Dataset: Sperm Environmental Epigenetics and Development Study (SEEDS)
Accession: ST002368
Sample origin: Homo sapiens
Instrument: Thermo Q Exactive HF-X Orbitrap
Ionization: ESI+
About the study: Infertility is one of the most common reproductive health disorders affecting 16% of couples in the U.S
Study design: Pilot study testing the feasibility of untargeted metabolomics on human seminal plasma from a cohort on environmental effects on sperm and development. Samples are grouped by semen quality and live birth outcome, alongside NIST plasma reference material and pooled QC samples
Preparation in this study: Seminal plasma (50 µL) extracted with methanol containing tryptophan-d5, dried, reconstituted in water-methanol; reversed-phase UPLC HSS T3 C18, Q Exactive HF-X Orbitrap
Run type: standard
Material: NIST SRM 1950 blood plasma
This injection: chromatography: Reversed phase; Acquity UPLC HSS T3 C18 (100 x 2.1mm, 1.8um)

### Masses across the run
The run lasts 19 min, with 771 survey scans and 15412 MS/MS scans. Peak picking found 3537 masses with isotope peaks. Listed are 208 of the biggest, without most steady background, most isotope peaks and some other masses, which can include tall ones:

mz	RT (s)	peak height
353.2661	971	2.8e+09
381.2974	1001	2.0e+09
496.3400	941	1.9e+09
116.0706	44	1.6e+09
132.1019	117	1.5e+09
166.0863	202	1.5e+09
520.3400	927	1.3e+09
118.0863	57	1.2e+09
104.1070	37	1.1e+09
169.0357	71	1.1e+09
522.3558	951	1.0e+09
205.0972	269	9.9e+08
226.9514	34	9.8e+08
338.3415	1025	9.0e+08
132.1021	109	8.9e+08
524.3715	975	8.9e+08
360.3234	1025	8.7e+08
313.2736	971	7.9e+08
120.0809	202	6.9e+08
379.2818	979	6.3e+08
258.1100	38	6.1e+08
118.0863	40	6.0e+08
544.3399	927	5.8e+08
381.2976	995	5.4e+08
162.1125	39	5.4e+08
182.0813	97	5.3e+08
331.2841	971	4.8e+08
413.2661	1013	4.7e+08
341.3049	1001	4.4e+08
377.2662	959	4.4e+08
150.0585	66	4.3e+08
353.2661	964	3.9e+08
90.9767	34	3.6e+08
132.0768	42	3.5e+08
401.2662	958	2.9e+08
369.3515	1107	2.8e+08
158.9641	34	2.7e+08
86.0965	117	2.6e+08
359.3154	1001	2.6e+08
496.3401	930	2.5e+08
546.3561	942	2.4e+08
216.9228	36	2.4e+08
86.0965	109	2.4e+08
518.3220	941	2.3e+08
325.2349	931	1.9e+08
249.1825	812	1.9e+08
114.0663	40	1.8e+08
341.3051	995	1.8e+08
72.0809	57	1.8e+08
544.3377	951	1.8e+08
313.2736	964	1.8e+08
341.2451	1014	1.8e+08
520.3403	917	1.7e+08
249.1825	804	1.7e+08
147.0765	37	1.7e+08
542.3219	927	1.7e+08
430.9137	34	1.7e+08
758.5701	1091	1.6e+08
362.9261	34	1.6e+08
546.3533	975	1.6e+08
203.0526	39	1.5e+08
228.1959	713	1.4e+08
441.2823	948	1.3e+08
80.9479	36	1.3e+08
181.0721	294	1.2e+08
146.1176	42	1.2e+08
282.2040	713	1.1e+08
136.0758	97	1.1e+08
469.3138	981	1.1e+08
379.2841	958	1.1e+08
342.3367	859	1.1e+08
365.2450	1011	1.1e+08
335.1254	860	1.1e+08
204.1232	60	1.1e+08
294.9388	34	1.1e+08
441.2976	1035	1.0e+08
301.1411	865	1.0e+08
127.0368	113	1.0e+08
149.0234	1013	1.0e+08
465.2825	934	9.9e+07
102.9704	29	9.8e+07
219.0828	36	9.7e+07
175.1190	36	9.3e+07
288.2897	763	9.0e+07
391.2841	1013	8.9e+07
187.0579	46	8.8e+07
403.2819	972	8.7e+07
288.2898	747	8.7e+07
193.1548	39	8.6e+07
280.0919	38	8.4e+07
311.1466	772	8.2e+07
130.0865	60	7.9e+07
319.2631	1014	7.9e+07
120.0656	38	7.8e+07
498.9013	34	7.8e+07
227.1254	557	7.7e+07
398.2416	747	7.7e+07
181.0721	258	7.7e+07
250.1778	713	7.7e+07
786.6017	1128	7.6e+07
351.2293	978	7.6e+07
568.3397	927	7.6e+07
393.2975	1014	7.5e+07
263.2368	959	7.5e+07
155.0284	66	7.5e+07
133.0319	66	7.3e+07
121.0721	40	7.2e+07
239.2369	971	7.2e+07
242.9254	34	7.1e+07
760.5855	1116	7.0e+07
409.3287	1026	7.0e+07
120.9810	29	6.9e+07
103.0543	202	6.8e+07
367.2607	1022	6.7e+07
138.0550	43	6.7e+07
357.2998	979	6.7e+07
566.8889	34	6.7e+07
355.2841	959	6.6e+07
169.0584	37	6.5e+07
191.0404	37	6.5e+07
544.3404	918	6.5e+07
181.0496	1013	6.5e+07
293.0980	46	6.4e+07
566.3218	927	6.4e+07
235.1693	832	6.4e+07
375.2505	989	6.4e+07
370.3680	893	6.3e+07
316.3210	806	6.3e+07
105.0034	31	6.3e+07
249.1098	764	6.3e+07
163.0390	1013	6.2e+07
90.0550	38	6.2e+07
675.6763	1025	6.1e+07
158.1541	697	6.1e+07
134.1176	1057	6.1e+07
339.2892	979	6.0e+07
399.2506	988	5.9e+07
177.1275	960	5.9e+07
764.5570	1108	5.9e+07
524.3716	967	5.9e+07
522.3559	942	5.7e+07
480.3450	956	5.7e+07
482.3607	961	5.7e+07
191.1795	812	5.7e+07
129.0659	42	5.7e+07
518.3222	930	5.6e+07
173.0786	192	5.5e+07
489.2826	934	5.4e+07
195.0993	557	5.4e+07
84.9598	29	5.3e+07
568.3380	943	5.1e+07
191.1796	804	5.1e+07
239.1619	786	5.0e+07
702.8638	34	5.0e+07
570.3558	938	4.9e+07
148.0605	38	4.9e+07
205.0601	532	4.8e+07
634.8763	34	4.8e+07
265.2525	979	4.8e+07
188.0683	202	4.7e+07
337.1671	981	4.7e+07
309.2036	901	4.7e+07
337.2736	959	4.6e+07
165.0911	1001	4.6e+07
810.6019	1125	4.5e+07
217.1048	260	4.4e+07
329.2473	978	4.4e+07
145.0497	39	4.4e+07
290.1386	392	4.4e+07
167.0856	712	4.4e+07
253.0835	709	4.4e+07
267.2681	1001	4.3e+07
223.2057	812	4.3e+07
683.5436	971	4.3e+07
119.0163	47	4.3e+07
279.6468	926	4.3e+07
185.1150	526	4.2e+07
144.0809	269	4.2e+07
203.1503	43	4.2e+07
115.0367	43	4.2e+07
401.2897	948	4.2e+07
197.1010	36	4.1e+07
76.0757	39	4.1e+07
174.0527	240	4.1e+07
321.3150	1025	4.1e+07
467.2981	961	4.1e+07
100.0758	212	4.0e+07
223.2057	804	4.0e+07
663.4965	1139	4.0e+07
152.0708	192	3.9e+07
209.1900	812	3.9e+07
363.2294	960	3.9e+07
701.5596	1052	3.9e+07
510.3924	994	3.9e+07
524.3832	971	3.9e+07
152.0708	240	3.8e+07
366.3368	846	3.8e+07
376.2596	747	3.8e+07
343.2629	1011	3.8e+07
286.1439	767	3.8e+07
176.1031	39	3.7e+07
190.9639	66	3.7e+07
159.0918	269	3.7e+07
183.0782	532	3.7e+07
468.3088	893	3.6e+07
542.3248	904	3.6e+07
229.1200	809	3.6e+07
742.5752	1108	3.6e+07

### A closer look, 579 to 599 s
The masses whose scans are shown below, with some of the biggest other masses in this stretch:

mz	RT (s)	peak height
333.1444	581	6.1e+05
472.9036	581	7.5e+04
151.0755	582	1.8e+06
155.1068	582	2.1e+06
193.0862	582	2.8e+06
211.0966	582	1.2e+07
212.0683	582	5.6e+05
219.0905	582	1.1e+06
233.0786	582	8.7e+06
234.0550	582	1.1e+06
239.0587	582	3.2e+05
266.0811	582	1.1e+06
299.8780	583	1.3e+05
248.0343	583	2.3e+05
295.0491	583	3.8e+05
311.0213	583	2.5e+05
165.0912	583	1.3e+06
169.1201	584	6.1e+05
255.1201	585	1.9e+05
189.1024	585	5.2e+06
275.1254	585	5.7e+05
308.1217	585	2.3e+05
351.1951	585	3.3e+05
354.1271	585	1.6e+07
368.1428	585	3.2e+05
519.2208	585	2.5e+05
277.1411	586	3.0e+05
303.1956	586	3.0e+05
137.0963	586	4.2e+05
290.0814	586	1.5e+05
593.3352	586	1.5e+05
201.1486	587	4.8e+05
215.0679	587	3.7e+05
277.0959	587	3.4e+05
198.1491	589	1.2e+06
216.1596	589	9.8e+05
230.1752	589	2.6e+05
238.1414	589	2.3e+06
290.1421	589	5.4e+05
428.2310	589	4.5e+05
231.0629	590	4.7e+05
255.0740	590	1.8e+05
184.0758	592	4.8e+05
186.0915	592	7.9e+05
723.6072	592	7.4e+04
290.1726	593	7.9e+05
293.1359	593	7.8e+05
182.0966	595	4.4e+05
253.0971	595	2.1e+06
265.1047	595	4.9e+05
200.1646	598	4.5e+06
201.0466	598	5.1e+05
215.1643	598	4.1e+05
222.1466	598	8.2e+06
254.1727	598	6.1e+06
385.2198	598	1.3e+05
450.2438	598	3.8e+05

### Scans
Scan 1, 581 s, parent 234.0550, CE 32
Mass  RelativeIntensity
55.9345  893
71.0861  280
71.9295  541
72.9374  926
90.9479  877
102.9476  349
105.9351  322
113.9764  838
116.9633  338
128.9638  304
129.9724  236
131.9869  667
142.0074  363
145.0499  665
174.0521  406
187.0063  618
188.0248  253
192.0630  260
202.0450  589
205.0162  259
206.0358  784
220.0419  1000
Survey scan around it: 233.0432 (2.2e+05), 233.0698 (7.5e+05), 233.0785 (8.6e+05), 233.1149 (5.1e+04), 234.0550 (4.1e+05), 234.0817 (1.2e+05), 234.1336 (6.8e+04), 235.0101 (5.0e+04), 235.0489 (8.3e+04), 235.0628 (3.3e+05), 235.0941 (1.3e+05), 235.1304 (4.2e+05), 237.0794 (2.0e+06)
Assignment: Likely iron adduct ion: FeC8H18O4+. (p = 0.88)

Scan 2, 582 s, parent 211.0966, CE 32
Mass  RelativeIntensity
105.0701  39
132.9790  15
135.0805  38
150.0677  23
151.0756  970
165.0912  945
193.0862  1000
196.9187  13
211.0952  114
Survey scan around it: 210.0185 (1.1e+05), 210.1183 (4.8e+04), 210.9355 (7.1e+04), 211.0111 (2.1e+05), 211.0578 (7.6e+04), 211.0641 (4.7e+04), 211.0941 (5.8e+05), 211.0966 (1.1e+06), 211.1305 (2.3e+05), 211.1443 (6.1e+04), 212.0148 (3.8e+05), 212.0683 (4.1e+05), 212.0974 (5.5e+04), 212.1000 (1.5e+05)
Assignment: Tentatively 3-(3,5-dimethoxyphenyl)propanoic acid, COc1cc(CCC(=O)O)cc(OC)c1 or a related isomer (C11H14O4, [M+H]+). (p = 0.51) Likely class: Phenylpropanoic acids. The spectrum may be mixed.
Structure candidates for C11H14O4 [M+H]+, most likely first:
  3-(3,5-dimethoxyphenyl)propanoic acid, COc1cc(CCC(=O)O)cc(OC)c1 (0.38)
  none of these (0.62)
Peaks:
  211.0952 = precursor
  193.0862 = C11H13O3+ (loss of H2O)
  165.0912 = C10H13O2+ (loss of CH2O2)
  151.0756 = C9H11O2+ (loss of C2H4O2)

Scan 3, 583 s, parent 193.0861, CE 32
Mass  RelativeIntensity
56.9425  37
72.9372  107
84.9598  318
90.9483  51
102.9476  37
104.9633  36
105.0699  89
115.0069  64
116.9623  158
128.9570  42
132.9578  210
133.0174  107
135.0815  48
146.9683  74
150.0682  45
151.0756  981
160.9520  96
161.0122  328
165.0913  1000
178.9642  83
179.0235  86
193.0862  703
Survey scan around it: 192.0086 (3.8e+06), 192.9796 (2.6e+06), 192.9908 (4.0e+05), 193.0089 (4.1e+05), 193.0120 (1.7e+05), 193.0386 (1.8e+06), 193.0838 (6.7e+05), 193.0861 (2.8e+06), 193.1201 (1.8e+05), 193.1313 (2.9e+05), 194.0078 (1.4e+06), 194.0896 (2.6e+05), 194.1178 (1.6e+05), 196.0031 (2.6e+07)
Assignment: Appears at about the same time as scan 2, and together they fit one molecule, C11H14O4, as [M+H]+ there and [M+H-H2O]+ here. [M+H-H2O]+ of C11H14O4; best candidate, uncertain: 3-(3,5-dimethoxyphenyl)propanoic acid, COc1cc(CCC(=O)O)cc(OC)c1. (p = 0.67) The spectrum may be mixed.
Structure candidates for C11H14O4 [M+H-H2O]+, most likely first:
  3-(3,5-dimethoxyphenyl)propanoic acid, COc1cc(CCC(=O)O)cc(OC)c1 (0.67)
  none of these (0.33)
Peaks:
  193.0862 = precursor
  165.0913 = C10H13O2+ (loss of CO)
  151.0756 = C9H11O2+ (loss of C2H2O)
  135.0815 = C9H11O+ (loss of C2H2O2)
  105.0699 = C8H9+ (loss of C3H4O3)

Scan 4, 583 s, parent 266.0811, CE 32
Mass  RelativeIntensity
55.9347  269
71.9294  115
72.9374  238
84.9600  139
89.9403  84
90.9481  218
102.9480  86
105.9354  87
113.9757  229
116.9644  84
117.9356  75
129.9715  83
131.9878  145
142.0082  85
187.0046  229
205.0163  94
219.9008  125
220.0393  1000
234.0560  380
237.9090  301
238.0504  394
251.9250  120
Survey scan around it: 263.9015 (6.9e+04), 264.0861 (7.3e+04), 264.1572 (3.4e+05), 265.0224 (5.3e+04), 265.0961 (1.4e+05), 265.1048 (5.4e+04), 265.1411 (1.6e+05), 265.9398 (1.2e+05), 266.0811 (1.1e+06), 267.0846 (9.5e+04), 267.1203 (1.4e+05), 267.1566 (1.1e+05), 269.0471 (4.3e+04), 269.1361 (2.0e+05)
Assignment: Likely iron adduct ion: FeC9H22O5+. (p = 0.91)

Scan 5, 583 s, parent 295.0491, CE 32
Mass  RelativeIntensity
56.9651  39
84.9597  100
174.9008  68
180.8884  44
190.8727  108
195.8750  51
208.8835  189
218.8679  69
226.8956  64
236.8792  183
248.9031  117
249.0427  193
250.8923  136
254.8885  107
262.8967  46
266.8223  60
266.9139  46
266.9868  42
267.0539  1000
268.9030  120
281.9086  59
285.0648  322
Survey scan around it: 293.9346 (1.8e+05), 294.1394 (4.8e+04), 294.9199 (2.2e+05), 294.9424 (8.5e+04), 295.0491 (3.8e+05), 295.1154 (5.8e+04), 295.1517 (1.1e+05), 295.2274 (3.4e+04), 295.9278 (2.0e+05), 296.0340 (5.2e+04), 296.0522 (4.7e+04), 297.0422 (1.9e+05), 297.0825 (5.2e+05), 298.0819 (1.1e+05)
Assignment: Likely inorganic or metal-containing ion. (p = 0.80) The spectrum may be mixed.

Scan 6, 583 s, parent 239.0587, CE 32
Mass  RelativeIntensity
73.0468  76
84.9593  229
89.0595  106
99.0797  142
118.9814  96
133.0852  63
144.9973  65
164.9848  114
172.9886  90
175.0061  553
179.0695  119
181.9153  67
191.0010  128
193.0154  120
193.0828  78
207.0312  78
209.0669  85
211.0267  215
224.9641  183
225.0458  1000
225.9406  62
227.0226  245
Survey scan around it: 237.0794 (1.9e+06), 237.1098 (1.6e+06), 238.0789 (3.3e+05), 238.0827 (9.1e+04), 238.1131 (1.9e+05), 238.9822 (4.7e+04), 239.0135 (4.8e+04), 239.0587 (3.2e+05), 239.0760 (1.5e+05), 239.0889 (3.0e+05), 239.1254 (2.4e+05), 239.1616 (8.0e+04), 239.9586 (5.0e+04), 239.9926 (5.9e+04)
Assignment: By mass alone: 89.0595 C4H9O2+. The spectrum may be mixed.

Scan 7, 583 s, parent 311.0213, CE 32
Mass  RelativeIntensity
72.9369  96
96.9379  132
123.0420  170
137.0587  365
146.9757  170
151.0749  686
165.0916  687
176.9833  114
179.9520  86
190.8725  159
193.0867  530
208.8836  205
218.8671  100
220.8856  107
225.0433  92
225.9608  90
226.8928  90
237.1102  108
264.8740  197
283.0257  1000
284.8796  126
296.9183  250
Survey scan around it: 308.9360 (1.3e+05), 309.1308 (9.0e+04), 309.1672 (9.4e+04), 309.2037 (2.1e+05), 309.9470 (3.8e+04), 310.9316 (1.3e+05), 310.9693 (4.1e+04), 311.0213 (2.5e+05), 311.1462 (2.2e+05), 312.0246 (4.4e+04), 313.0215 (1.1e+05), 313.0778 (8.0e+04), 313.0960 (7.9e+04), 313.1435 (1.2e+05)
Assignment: Mass differences fit CO to 283.0257. The spectrum may be mixed.

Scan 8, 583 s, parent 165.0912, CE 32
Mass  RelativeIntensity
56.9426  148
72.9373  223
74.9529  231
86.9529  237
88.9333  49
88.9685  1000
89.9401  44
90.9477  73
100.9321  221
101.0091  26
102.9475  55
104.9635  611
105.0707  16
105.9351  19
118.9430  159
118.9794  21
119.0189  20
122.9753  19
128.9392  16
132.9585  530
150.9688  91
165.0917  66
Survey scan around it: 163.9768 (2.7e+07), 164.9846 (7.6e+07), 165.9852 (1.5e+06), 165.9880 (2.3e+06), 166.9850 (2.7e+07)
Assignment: Ion formula C10H13O2+; adduct and structure open. Possibly formed in the source. Some main peaks are unassigned, so the spectrum may be mixed. The spectrum may be mixed.

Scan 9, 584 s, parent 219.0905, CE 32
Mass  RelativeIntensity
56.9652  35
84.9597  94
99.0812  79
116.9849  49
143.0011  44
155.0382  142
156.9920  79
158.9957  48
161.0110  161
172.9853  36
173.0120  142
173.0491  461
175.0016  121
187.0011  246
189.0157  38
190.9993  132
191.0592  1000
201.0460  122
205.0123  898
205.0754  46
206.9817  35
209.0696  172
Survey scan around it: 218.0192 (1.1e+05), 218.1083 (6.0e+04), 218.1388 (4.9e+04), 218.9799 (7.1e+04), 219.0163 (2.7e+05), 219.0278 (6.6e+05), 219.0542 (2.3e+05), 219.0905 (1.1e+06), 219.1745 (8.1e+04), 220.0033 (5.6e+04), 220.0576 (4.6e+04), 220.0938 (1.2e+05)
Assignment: Mass differences fit C2H4 to 191.0592, C2H6O to 173.0491. The spectrum may be mixed.

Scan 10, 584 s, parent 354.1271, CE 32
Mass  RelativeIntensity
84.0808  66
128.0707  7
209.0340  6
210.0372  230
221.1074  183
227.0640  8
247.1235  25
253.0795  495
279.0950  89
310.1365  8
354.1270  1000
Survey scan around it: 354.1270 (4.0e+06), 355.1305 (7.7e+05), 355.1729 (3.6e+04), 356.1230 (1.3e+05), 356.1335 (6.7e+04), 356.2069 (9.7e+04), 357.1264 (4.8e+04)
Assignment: Ion C19H20N3O2S+, likely [M+H]+ of C19H19N3O2S; structure open. (p = 0.99). Likely class: Benzothiazepines.
Structure candidates for C19H19N3O2S [M+H]+, most likely first:
  O=C(O)CN1CCN(C2=Nc3ccccc3Sc3ccccc32)CC1 (in silico) (0.20)
  none of these (0.80)
Peaks:
  354.1270 = precursor
  279.0950 = C17H15N2S+ (loss of C2H5NO2)
  253.0795 = C15H13N2S+ (loss of C4H7NO2)
  247.1235 = C17H15N2+ (loss of C2H5NO2S)
  221.1074 = C15H13N2+ (loss of C4H7NO2S)
  210.0372 = C13H8NS+ (loss of C6H12N2O2)
  84.0808 = C5H10N+

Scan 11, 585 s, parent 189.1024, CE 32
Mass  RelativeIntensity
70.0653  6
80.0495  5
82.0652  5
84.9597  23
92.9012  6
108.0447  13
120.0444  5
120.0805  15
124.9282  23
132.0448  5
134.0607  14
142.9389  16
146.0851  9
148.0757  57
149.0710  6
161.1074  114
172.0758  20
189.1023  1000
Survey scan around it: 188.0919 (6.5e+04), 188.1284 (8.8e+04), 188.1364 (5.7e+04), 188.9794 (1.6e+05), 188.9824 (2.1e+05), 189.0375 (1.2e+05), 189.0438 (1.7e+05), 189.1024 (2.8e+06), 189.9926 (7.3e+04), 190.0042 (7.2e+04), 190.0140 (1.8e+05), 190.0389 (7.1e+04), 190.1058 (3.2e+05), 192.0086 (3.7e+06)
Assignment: Tentative composition C11H13N2O+. (p = 0.76).
Peaks:
  189.1023 = precursor
  172.0758 = C11H10NO+ (loss of NH3)
  161.1074 = C10H13N2+ (loss of CO)
  149.0710 = C8H9N2O+ (loss of C3H4)
  148.0757 = C9H10NO+ (loss of C2H3N)
  134.0607 = C8H8NO+ (loss of C3H5N)
  132.0448 = C8H6NO+ (loss of C3H7N)
  120.0805 = C8H10N+ (loss of C3H3NO)
  120.0444 = C7H6NO+ (loss of C4H7N)
  108.0447 = C6H6NO+ (loss of C5H7N)
  82.0652 = C5H8N+ (loss of C6H5NO)
  80.0495 = C5H6N+ (loss of C6H7NO)
  70.0653 = C4H8N+ (loss of C7H5NO)

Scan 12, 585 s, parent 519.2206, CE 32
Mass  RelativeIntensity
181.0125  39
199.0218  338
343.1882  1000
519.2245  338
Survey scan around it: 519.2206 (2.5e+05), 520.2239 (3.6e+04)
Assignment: Ion C25H36NaO10+, likely [M+Na]+ of C25H36O10; structure open. (p = 0.92).
Peaks:
  519.2245 = precursor
  343.1882 = C19H28NaO4+ (loss of C6H8O6)
  199.0218 = C6H8NaO6+

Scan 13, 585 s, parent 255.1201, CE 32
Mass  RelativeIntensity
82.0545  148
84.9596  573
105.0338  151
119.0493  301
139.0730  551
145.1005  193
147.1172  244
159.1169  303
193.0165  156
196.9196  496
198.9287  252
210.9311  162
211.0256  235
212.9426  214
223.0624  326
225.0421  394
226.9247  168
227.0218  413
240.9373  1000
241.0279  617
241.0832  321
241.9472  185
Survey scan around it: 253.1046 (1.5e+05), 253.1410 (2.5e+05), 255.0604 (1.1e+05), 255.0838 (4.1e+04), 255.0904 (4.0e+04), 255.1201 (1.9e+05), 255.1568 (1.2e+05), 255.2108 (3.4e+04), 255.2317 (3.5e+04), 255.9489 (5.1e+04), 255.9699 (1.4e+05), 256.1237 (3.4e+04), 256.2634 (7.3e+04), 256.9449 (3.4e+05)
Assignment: Unassigned. The spectrum may be mixed.

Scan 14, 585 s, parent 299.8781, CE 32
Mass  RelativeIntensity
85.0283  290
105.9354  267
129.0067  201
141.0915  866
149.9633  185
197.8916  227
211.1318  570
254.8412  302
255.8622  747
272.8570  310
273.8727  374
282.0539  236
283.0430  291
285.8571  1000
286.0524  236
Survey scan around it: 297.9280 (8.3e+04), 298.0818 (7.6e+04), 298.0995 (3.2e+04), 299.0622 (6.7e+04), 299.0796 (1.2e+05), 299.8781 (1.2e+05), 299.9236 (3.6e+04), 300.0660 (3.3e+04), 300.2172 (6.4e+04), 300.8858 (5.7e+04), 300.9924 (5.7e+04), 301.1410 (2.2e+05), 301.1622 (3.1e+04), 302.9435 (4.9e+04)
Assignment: By mass alone: 85.0283 C4H5O2+. The spectrum may be mixed.

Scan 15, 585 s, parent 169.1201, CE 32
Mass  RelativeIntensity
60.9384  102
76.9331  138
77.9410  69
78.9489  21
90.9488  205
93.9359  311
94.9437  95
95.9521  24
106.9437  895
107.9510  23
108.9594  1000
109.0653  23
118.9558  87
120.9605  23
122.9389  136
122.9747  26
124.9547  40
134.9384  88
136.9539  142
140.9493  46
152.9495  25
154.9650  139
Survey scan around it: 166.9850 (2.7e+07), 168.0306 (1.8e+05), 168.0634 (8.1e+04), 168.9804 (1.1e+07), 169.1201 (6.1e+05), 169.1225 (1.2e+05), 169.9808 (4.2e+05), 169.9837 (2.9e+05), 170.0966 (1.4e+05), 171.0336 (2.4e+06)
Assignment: Likely inorganic or metal-containing ion. (p = 0.80) The spectrum may be mixed.

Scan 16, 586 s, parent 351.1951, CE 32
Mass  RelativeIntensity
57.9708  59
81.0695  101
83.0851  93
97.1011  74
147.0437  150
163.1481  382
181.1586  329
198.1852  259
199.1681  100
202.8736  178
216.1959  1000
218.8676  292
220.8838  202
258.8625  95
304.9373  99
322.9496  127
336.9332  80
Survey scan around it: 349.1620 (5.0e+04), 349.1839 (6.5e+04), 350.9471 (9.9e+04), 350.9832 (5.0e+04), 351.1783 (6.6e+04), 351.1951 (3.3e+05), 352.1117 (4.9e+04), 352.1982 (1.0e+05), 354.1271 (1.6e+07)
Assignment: Candidate ion formulas, none certain: C15H31N2O5S+, score 0.08. By mass alone: 163.1481 C12H19+, 97.1011 C7H13+, 83.0851 C6H11+, 81.0695 C6H9+.

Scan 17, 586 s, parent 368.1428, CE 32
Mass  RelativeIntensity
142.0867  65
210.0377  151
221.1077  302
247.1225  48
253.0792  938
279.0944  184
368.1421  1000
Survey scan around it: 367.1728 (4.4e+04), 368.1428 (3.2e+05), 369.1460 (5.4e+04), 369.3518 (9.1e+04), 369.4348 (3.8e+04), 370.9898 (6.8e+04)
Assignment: Ion C20H22N3O2S+, likely [M+H]+ of C20H21N3O2S; structure open. (p = 0.98). Likely class: Benzothiazepines.
Structure candidates for C20H21N3O2S [M+H]+, most likely first:
  O=C(O)CCN1CCN(C2=Nc3ccccc3Sc3ccccc32)CC1 (0.36)
  COC(=O)CN1CCN(C2=Nc3ccccc3Sc3ccccc32)CC1 (in silico) (0.14)
  none of these (0.50)
Peaks:
  368.1421 = precursor
  279.0944 = C17H15N2S+ (loss of C3H7NO2)
  253.0792 = C15H13N2S+ (loss of C5H9NO2)
  247.1225 = C17H15N2+ (loss of C3H7NO2S)
  221.1077 = C15H13N2+ (loss of C5H9NO2S)
  210.0377 = C13H8NS+ (loss of C7H14N2O2)
  142.0867 = C7H12NO2+

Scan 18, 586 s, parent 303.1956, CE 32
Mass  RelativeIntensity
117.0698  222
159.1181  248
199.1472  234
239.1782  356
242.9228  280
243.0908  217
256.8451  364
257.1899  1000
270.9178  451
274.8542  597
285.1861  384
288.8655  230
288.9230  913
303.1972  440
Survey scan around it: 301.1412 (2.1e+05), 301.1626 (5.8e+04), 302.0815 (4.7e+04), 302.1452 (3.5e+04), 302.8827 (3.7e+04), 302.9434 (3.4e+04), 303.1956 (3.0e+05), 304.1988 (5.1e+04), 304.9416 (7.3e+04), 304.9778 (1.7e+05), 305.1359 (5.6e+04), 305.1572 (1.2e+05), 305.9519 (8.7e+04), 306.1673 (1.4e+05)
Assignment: Tentative composition C19H27O3+. Some main peaks are unassigned, so the spectrum may be mixed.

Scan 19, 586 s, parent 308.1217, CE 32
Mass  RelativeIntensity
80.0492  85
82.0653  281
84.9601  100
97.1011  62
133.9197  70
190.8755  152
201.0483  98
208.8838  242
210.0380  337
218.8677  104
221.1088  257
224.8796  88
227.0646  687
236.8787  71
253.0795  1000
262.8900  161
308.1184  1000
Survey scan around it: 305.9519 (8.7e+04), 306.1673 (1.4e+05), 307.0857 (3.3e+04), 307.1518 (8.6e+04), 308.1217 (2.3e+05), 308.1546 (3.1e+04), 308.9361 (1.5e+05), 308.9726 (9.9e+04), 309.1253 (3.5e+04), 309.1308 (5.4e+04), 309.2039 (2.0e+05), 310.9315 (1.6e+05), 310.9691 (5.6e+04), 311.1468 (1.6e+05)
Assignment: Candidate ion formulas, none certain: C18H18N3S+, score 0.68. Assuming C18H18N3S+: fragment formulas: 253.0795 C15H13N2S+, 227.0646 C13H11N2S+, 210.0380 C13H8NS+, 201.0483 C11H9N2S+, 82.0653 C5H8N+, 80.0492 C5H6N+.

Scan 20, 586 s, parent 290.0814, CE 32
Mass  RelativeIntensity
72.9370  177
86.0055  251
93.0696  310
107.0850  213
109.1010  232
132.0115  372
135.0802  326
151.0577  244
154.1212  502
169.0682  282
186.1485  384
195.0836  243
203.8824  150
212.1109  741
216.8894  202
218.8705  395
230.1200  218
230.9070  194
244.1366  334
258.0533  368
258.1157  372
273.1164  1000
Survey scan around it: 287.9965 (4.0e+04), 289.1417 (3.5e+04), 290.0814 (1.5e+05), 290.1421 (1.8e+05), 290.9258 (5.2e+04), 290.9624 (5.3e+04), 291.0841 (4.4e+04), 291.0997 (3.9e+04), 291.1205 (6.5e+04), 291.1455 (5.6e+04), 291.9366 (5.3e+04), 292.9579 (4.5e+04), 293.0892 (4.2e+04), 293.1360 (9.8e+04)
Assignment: By mass alone: 135.0802 C9H11O+, 109.1010 C8H13+, 93.0696 C7H9+. The spectrum may be mixed.

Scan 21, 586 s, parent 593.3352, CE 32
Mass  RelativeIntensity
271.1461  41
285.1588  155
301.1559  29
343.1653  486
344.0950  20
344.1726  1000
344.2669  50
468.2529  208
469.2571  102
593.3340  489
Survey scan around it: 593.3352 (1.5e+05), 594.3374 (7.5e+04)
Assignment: Ion C33H45N4O6+, likely [M+H]+ of C33H44N4O6; structure open. (p = 0.73). Likely class: Tetrapyrroles and derivatives.
Structure candidates for C33H44N4O6 [M+H]+, most likely first:
  CCC1=C(C)C(Cc2[nH]c(C=C3N=C(CC4NC(=O)C(C)C4CC)C(C)=C3CCC(=O)O)c(CCC(=O)O)c2C)NC1=O (in silico) (0.16)
  none of these (0.84)
Peaks:
  593.3340 = precursor
  468.2529 = C31H34NO3+
  344.1726 = C19H24N2O4+•
  343.1653 = C19H23N2O4+

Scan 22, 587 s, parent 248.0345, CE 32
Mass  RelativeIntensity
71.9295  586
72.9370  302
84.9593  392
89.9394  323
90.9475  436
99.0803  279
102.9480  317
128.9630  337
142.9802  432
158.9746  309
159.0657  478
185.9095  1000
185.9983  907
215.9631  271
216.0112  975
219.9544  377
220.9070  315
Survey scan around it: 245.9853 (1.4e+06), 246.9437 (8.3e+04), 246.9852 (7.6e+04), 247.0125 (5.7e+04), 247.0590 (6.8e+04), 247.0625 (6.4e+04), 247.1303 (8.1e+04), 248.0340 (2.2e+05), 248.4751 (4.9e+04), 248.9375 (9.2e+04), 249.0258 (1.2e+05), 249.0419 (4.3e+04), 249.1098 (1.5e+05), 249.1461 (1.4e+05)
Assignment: Likely inorganic or metal-containing ion. (p = 0.80)

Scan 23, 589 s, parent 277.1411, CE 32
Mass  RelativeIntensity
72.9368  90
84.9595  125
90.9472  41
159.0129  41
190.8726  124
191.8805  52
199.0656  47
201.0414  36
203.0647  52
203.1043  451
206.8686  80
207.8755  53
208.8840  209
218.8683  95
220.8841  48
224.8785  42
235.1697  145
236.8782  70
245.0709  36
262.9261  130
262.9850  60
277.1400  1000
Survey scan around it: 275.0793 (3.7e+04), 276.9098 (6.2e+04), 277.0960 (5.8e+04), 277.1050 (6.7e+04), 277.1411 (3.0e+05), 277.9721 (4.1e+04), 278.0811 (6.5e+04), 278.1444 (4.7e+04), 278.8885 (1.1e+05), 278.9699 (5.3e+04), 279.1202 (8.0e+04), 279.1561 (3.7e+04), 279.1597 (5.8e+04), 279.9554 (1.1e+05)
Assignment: Likely inorganic or metal-containing ion. A better scan would help confirm this. (p = 0.78)

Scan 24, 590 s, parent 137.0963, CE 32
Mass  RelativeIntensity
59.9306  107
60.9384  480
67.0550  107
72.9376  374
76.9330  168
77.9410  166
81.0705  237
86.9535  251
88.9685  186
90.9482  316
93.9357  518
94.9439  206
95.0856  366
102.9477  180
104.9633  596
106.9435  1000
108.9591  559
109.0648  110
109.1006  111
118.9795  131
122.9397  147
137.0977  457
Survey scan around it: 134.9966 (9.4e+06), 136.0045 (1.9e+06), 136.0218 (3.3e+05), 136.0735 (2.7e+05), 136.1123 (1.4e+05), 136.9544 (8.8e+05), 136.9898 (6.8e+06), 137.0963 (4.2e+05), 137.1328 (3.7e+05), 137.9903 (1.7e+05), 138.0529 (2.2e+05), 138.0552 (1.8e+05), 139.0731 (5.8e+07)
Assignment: Tentative composition C9H13O+. Some main peaks are unassigned, so the spectrum may be mixed. The spectrum may be mixed.

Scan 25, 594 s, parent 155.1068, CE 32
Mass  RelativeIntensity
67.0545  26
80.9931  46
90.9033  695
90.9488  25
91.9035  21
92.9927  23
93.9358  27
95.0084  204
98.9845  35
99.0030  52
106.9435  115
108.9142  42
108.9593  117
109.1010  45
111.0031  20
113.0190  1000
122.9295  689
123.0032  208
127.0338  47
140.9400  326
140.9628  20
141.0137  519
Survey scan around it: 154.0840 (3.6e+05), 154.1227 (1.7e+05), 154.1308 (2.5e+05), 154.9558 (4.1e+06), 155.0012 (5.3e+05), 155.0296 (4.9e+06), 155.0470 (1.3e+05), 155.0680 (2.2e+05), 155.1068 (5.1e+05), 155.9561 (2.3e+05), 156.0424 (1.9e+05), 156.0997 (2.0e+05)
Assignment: Ion formula C9H15O2+; adduct and structure open. Possibly formed in the source. Some main peaks are unassigned, so the spectrum may be mixed. The spectrum may be mixed.

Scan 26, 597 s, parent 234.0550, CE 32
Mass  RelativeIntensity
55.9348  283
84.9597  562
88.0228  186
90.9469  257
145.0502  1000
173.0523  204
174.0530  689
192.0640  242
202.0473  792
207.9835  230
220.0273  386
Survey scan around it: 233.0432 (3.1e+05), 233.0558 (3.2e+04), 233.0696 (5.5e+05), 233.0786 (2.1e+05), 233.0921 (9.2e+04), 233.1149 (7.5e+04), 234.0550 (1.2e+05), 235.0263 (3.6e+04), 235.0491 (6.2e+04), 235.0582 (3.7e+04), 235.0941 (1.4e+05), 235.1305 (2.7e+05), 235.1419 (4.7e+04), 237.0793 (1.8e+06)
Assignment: Likely iron adduct ion: FeC8H18O4+. A better scan would help confirm this. (p = 0.87)

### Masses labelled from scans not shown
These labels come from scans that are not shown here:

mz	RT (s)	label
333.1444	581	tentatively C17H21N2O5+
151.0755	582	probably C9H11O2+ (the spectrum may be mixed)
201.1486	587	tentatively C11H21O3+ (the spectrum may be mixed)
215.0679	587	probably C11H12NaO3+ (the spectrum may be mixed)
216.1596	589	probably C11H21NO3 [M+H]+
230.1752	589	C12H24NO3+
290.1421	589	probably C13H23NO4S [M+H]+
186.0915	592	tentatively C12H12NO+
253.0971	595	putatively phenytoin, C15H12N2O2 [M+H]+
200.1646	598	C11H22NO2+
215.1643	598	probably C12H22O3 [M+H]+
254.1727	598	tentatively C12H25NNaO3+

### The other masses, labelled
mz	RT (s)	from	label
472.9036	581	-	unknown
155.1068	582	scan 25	probably C9H15O2+ (the spectrum may be mixed)
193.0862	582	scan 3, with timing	probably [M+H-H2O]+ of the molecule that gives 211.0966 (tentatively 3-(3,5-dimethoxyphenyl)propanoic acid or an isomer)
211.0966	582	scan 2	tentatively 3-(3,5-dimethoxyphenyl)propanoic acid or an isomer, C11H14O4 [M+H]+ (the spectrum may be mixed)
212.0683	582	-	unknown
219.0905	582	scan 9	unknown
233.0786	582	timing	probably [M+Na]+ of the molecule that gives 211.0966 (tentatively 3-(3,5-dimethoxyphenyl)propanoic acid or an isomer)
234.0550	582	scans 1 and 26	probably an iron adduct ion
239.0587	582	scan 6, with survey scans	probably an isotope peak of 237.0631
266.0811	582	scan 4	probably an iron adduct ion
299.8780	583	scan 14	unknown
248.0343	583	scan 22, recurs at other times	probably an inorganic or metal-containing ion (perhaps background, or a peak's tail)
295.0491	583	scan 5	probably an inorganic or metal-containing ion
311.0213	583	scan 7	unknown
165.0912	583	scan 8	probably C10H13O2+ (the spectrum may be mixed)
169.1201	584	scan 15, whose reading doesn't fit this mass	unknown
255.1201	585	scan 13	unknown
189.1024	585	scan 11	tentatively C11H13N2O+
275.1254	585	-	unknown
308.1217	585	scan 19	unknown
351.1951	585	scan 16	unknown
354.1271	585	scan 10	probably C19H19N3O2S [M+H]+
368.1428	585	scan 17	probably C20H21N3O2S [M+H]+
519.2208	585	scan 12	probably C25H36O10 [M+Na]+
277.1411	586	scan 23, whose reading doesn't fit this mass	unknown
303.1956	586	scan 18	tentatively C19H27O3+ (the spectrum may be mixed)
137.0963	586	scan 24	tentatively C9H13O+ (the spectrum may be mixed)
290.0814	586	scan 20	unknown
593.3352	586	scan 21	probably C33H44N4O6 [M+H]+
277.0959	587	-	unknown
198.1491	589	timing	probably [M+H-H2O]+ of the molecule that gives 216.1596 (C11H21NO3)
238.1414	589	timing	probably [M+Na]+ of the molecule that gives 216.1596 (C11H21NO3)
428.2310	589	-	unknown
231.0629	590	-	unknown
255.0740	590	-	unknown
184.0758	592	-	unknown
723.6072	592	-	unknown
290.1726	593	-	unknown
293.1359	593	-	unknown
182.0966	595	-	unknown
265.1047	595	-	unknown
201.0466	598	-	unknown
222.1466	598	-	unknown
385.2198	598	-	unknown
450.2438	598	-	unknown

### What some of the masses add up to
- At 582 s, 3 masses probably come from one molecule, tentatively 3-(3,5-dimethoxyphenyl)propanoic acid or an isomer (C11H14O4): 211.0966 [M+H]+, 233.0786 [M+Na]+ and 193.0862 [M+H-H2O]+.
- At 589 s, 3 masses probably come from one molecule, C11H21NO3: 216.1596 [M+H]+, 238.1414 [M+Na]+ and 198.1491 [M+H-H2O]+.